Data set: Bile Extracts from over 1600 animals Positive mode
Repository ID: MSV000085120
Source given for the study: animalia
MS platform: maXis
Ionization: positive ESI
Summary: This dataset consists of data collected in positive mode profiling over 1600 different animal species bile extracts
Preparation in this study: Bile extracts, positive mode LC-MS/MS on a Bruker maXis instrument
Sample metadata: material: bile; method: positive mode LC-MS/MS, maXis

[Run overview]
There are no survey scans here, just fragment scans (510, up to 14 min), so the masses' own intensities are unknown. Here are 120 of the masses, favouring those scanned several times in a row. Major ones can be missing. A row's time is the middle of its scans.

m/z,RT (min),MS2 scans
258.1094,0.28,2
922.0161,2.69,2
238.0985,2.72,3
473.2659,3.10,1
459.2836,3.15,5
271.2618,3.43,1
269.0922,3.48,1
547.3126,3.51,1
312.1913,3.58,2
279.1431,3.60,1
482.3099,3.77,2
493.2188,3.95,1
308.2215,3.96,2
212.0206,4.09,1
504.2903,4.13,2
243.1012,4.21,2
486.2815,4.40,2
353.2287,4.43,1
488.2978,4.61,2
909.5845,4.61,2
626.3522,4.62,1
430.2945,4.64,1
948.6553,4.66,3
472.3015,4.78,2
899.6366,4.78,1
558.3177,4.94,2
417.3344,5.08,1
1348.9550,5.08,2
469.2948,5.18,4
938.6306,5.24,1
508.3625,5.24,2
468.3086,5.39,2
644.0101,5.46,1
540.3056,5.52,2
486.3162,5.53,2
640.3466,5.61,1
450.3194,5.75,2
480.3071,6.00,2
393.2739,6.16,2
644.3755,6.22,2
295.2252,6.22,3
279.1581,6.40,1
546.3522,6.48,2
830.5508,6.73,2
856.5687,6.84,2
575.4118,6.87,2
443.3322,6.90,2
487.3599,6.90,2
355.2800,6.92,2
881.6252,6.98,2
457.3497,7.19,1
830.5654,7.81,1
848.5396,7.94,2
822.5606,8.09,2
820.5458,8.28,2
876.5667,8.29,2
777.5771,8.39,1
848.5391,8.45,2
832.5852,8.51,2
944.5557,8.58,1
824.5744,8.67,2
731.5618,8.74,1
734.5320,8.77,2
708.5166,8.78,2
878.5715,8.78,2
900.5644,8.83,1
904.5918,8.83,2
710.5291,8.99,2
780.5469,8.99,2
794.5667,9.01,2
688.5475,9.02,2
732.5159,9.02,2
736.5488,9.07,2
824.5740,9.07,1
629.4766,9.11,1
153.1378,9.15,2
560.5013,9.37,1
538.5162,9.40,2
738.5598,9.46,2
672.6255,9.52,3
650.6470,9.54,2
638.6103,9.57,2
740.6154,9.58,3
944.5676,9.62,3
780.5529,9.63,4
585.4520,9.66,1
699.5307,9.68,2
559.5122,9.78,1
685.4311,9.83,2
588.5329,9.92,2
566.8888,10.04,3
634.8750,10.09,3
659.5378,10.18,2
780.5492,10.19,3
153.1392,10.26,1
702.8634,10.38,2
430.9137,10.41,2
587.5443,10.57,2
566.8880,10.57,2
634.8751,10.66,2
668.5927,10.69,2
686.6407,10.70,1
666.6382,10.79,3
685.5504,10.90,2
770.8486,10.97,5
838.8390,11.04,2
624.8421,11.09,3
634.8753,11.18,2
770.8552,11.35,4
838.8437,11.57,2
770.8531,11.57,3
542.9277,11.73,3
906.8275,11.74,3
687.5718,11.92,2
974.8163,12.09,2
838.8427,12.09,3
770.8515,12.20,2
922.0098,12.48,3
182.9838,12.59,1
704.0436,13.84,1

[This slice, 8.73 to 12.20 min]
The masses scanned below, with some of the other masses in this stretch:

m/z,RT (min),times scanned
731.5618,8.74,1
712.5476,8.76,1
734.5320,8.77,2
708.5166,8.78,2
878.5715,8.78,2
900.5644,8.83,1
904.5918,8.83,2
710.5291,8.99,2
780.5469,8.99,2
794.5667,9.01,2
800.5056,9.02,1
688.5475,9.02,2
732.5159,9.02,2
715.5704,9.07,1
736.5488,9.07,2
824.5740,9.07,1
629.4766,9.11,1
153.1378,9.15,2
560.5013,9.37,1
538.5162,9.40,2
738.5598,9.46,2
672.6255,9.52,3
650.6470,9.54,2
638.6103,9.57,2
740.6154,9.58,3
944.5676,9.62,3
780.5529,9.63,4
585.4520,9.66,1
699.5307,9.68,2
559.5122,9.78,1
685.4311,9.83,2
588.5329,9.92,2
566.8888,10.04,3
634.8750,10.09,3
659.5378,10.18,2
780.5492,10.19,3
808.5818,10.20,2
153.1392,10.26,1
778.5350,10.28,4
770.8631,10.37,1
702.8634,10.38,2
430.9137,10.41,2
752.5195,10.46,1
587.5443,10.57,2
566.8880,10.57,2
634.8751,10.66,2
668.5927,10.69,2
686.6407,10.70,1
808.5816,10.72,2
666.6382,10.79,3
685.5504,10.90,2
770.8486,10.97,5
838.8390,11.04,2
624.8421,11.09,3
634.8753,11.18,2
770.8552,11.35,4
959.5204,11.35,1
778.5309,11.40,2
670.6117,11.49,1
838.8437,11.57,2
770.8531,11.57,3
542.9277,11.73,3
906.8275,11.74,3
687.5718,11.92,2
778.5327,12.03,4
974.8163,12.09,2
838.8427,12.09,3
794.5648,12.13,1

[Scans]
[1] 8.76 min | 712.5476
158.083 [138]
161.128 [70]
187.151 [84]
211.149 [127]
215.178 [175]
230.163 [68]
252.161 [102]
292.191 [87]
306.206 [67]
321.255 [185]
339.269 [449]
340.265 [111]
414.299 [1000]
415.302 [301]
[M+H]+ of C44H73NO6; a weak lead is CCCCCC=CCC=CCCCCCCCC(=O)OC1CCC2(C)C(CCC3C2CC(O)C2(C)C(C(C)CCC(=O)NCC(=O)O)CCC32)C1 or something close to it. Estimated probability 0.57. Class: Steroids and steroid derivatives.
Annotated peaks: 211.149 C16H19+; 215.178 C16H23+; 292.191 C17H26NO3+; 306.206 C18H28NO3+; 321.255 C24H33+; 339.269 C24H35O+; 340.265 C23H34NO+; 414.299 C26H40NO3+

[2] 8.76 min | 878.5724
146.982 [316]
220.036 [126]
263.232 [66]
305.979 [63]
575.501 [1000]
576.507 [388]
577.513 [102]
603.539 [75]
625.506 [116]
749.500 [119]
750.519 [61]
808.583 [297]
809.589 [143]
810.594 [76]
Likely formula C45H84NO13P ([M+H]+, ion C45H85NO13P+). Estimated probability 0.70. Class: Glycerophospholipids.
Possible structures for C45H84NO13P [M+H]+ (probability): CCCCCC=CCC=CCCCCCCCC(=O)OC(COC(=O)CCCCCCCCCCCCCCC)COP(=O)(O)OCCNCC1(O)OCC(O)C(O)C1O: 0.18; none of these: 0.82
Annotated peaks: 220.036 C7H11NO5P+; 575.501 C37H67O4+; 576.507 C33H71NO4P+; 625.506 C37H69O7+

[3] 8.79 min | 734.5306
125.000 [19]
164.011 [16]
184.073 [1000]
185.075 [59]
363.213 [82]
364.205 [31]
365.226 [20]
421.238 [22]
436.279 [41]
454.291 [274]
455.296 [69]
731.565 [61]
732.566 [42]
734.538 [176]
Comes out with scan 1, and together they fit one molecule, C44H73NO6, as [M+H]+ there and [M+Na]+ here. From this scan alone: Best ion formula, uncertain: C39H77NO9P+. This scan alone may not settle the call. Estimated probability 0.67.
Possible structures for C39H77NO9P [M]+ (probability): C=COCCCCCCCCCCCCC(=O)OC(COC(=O)CCCCCCCCCCCCCCC)COP(=O)(O)OCC[N+](C)(C)C: 0.10; none of these: 0.90
Annotated peaks: 363.213 C21H31O5+; 436.279 C21H43NO6P+; 454.291 C21H45NO7P+; 734.538 precursor

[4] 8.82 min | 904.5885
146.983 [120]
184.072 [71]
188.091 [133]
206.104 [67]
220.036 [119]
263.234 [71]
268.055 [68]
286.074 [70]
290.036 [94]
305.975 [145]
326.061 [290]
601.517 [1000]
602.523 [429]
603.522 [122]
Likely formula C47H86NO13P ([M+H]+, ion C47H87NO13P+). Estimated probability 0.89. Class: Glycerophospholipids.
Possible structures for C47H86NO13P [M+H]+ (probability): CCCCCC=CCC=CCCCCCCCC(=O)OC(COC(=O)CCCCCCCC=CCCCCCCCC)COP(=O)(O)OCCNCC1(O)OCC(O)C(O)C1O (in silico): 0.10; none of these: 0.90
Annotated peaks: 146.983 C4H4O4P+; 188.091 C8H14NO4+; 220.036 C7H11NO5P+; 263.234 C18H31O+; 305.975 C9H7O10P+•; 601.517 C39H69O4+

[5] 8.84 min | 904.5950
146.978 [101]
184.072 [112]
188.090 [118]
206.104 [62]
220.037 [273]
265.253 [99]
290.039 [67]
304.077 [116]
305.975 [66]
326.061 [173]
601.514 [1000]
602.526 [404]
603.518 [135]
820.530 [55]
Likely formula C47H86NO13P ([M+H]+, ion C47H87NO13P+). Estimated probability 0.89.
Possible structures for C47H86NO13P [M+H]+ (probability): CCCCCC=CCC=CCCCCCCCC(=O)OC(COC(=O)CCCCCCCC=CCCCCCCCC)COP(=O)(O)OCCNCC1(O)OCC(O)C(O)C1O (in silico): 0.10; none of these: 0.90
Annotated peaks: 188.090 C8H14NO4+; 220.037 C7H11NO5P+; 265.253 C18H33O+; 602.526 C35H73NO4P+; 820.530 C42H79NO12P+ (loss of C5H8O)

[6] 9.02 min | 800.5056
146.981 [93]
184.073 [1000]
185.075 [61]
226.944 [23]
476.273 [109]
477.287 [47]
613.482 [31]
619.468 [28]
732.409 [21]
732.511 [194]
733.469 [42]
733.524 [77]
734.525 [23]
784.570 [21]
A weak lead: PC 34:5;O3, C42H74NO11P, [M+H]+. Estimated probability 0.59.
Annotated peaks: 477.287 C27H41O7+

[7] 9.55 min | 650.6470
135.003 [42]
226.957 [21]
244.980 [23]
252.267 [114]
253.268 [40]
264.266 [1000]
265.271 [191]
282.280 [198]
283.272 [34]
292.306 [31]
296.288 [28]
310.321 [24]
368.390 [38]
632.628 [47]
A weak lead: Cer 42:1;O2, C42H83NO3, [M+H]+. Estimated probability 0.59.
Annotated peaks: 252.267 C17H34N+; 264.266 C18H34N+; 282.280 C18H36NO+; 632.628 C42H82NO2+ (loss of H2O)

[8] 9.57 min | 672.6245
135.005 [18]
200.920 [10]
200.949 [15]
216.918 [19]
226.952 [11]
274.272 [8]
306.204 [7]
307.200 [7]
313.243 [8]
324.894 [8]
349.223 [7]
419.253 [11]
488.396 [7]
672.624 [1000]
Comes out with scan 7, and the two masses fit one molecule, C42H83NO3, as [M+H]+ there and [M+Na]+ here. So this ion is probably C42H83NNaO3+.

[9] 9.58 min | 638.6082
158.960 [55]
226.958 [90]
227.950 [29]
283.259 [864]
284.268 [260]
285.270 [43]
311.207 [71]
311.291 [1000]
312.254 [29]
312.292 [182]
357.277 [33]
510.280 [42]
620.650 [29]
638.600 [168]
Best ion formula, uncertain: C40H80NO4+. This scan alone may not settle the call. Estimated probability 0.84.
Annotated peaks: 311.291 C20H39O2+; 638.600 precursor

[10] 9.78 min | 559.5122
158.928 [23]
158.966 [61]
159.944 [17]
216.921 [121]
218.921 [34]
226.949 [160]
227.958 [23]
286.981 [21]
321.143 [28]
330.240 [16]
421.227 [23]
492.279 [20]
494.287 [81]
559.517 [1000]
Reads as inorganic or metal-containing ion. Estimated probability 0.80.

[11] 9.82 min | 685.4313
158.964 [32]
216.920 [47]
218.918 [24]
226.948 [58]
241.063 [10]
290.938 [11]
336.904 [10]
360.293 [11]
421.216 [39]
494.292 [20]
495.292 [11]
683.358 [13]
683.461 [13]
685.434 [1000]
Composition C42H63NaO4P+; not identified further. This ion alone may not settle the call.

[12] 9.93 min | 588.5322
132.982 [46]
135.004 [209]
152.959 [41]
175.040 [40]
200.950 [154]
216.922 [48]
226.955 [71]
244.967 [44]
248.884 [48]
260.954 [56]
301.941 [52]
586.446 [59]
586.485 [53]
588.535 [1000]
Best ion formula, uncertain: C38H70NO3+. This scan alone may not settle the call.

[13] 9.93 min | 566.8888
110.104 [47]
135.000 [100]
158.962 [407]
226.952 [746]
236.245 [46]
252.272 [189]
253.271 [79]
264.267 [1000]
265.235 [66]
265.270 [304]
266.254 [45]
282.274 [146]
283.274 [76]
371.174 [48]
Reads as salt cluster ion. This scan alone may not settle the call. Estimated probability 0.75.

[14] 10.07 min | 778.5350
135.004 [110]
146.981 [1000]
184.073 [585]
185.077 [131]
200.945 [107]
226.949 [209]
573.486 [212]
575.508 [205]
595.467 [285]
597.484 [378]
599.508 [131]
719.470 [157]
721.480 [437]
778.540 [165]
Best ion formula, uncertain: C42H78NNaO8P+. Estimated probability 0.59.
Annotated peaks: 135.004 C5H4NaO3+; 146.981 C2H5NaO4P+; 599.508 C34H73NaO4P+; 721.480 C39H71NaO8P+ (loss of C3H7N); 778.540 precursor

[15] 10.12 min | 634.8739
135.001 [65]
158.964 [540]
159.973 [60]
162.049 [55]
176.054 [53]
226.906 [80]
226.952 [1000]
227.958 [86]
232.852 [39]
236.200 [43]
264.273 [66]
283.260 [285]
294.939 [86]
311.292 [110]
Reads as salt cluster ion. Estimated probability 0.80.

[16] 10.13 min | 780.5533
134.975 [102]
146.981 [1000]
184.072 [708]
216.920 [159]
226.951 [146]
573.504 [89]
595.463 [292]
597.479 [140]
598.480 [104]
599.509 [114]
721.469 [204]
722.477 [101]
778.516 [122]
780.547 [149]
Best ion formula, uncertain: C44H79NO8P+.

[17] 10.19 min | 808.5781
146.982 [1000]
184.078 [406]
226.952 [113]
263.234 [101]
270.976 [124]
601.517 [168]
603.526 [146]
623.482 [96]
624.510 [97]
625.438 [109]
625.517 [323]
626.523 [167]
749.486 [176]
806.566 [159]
Best ion formula, uncertain: C46H83NO8P+. Much of the strong signal is not assigned to this ion.

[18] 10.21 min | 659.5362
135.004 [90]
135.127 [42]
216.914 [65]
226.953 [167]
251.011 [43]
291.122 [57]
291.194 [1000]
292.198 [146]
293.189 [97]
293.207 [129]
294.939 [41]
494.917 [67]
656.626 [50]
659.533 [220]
Best ion formula, uncertain: C40H76KO4+. This ion alone may not settle the call.

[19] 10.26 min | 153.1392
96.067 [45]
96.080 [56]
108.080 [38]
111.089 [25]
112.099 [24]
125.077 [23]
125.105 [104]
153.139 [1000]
Composition C9H17N2+; not identified further. This scan alone may not settle the call.

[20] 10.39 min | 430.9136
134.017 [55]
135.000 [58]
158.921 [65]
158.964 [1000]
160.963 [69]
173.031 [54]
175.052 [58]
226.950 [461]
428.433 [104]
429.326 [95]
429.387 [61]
Reads as salt cluster ion. Estimated probability 0.80.

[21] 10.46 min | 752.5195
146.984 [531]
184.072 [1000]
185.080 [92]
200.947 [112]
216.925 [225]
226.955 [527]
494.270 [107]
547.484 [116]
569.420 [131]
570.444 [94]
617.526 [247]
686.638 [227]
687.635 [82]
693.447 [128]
Likely the lipid PC 34:5 (C42H74NO8P, [M+H]+). Estimated probability 0.76.
Annotated peaks: 146.984 C4H4O4P+; 185.080 C9H13O4+; 693.447 C39H66O8P+ (loss of C3H9N)

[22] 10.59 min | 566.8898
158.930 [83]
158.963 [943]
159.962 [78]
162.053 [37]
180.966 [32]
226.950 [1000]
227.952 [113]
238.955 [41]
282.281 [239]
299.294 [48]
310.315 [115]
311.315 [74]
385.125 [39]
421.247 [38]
Reads as salt cluster ion. Estimated probability 0.86.

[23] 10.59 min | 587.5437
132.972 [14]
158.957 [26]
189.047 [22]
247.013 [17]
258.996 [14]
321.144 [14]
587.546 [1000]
Reads as inorganic or metal-containing ion. This scan alone may not settle the call. Estimated probability 0.76.

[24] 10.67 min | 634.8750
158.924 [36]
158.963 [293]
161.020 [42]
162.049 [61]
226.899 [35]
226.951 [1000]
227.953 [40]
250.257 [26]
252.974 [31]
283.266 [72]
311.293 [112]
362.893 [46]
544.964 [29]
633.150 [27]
Reads as salt cluster ion. Estimated probability 0.80.

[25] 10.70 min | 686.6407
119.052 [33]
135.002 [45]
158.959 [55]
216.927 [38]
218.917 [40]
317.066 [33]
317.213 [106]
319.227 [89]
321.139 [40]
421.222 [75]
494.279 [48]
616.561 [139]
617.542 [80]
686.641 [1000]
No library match. Ranked ion formulas (unconfirmed): C45H84NO3+, score 0.13.

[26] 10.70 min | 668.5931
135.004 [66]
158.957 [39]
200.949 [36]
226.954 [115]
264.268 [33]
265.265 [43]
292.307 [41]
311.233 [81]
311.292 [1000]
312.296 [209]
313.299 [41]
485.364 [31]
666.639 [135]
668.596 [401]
Best ion formula, uncertain: C44H78NO3+. This scan alone may not settle the call. Estimated probability 0.71.
Annotated peaks: 311.292 C20H39O2+; 668.596 precursor

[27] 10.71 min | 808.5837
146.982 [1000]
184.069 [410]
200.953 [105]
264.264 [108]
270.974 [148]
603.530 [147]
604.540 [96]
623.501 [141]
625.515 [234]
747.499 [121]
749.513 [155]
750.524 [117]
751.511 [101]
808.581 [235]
Best ion formula, uncertain: C46H83NO8P+. Much of the strong signal is not assigned to this ion.

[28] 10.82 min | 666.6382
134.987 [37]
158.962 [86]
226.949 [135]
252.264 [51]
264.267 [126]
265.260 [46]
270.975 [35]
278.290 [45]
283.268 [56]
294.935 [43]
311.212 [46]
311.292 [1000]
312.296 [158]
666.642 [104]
A weak lead: Cer 42:1;O3, C42H83NO4, [M+H]+. This scan alone may not settle the call. Estimated probability 0.54.
Annotated peaks: 264.267 C18H34N+; 311.292 C20H39O2+; 666.642 precursor

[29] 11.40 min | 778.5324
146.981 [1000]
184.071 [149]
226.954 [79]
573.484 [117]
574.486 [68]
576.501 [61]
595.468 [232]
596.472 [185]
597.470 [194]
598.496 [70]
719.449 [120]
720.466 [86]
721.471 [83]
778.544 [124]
Likely formula C42H78NO8P ([M+Na]+, ion C42H78NNaO8P+). Estimated probability 0.82. Class: Glycerophospholipids.
Annotated peaks: 146.981 C2H5NaO4P+; 721.471 C39H71NaO8P+ (loss of C3H7N)

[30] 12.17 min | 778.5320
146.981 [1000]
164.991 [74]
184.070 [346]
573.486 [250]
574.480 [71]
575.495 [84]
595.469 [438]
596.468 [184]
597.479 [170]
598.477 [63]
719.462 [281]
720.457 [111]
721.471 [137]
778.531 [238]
Best ion formula, uncertain: C42H78NNaO8P+. Estimated probability 0.87.
Annotated peaks: 146.981 C2H5NaO4P+; 719.462 C39H69NaO8P+ (loss of C3H9N); 720.457 C38H68NNaO8P+ (loss of C4H10); 721.471 C39H71NaO8P+ (loss of C3H7N); 778.531 precursor

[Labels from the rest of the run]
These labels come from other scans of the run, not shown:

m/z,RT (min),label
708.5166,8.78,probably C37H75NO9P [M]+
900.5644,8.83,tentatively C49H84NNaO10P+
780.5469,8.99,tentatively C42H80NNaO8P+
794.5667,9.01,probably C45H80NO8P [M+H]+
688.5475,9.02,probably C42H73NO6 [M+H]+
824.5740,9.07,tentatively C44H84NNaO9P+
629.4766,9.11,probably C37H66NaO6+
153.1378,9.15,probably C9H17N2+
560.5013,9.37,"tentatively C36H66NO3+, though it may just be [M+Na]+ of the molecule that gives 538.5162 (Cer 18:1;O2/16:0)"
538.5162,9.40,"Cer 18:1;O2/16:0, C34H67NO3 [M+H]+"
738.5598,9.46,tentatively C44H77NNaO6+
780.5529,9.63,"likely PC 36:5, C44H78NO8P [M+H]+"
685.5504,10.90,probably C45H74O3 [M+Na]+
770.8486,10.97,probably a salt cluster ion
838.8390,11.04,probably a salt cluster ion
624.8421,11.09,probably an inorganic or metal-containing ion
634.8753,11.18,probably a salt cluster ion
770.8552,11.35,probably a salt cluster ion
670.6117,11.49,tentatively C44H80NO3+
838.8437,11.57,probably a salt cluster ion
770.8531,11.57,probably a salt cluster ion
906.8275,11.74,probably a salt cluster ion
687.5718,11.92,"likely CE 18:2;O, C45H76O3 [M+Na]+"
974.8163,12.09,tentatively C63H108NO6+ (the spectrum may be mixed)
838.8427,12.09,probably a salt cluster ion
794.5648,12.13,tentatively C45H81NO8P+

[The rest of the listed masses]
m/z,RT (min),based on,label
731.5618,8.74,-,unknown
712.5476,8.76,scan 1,"tentatively CCCCCC=CCC=CCCCCCCCC(=O)OC1CCC2(C)C(CCC3C2CC(O)C2(C)C(C(C)CCC(=O)NCC(=O)O)CCC32)C1 or an isomer, C44H73NO6 [M+H]+"
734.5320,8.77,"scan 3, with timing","tentatively C39H77NO9P+, though it may just be [M+Na]+ of the molecule that gives 712.5476 (C44H73NO6)"
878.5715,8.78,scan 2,probably C45H84NO13P [M+H]+
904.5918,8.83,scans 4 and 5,probably C47H86NO13P [M+H]+
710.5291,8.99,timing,probably [M+Na]+ of the molecule that gives 688.5475 (C42H73NO6)
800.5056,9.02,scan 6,"tentatively PC 34:5;O3, C42H74NO11P [M+H]+"
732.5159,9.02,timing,probably [M+2Na-H]+ of the molecule that gives 688.5475 (C42H73NO6)
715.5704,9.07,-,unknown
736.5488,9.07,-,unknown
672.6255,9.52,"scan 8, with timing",probably [M+Na]+ of the molecule that gives 650.6470 (tentatively Cer 42:1;O2)
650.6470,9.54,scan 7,"tentatively Cer 42:1;O2, C42H83NO3 [M+H]+"
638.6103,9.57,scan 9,tentatively C40H80NO4+
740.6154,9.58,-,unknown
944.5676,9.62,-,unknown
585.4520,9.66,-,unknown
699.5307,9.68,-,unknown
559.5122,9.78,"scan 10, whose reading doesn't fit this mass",unknown
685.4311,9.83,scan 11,probably C42H63NaO4P+
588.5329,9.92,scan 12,tentatively C38H70NO3+
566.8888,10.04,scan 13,probably a salt cluster ion
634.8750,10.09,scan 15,probably a salt cluster ion
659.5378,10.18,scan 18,tentatively C40H76KO4+
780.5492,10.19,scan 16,tentatively C44H79NO8P+
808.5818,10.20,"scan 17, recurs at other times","tentatively C46H83NO8P+ (the spectrum may be mixed) (perhaps background, or a peak's tail)"
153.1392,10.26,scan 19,probably C9H17N2+
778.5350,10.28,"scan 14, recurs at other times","tentatively C42H78NNaO8P+ (perhaps background, or a peak's tail)"
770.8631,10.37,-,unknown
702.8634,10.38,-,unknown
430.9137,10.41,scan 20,probably a salt cluster ion
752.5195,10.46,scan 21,"likely PC 34:5, C42H74NO8P [M+H]+"
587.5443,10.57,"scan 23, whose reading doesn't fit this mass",unknown
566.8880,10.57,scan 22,probably a salt cluster ion
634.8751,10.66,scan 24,probably a salt cluster ion
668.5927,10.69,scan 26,tentatively C44H78NO3+
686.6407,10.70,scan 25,unknown
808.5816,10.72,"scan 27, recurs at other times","tentatively C46H83NO8P+ (the spectrum may be mixed) (perhaps background, or a peak's tail)"
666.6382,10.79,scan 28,"tentatively Cer 42:1;O3, C42H83NO4 [M+H]+"
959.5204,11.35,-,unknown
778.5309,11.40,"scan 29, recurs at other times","probably C42H78NO8P [M+Na]+ (perhaps background, or a peak's tail)"
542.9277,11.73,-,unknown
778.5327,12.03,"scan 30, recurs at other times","tentatively C42H78NNaO8P+ (perhaps background, or a peak's tail)"

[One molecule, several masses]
- At 9.02 min, 3 masses probably come from one molecule, C42H73NO6: 688.5475 [M+H]+, 710.5291 [M+Na]+ and 732.5159 [M+2Na-H]+.
- At 9.54 min, 2 masses probably come from one molecule, tentatively Cer 42:1;O2 (C42H83NO3): 650.6470 [M+H]+ and 672.6255 [M+Na]+.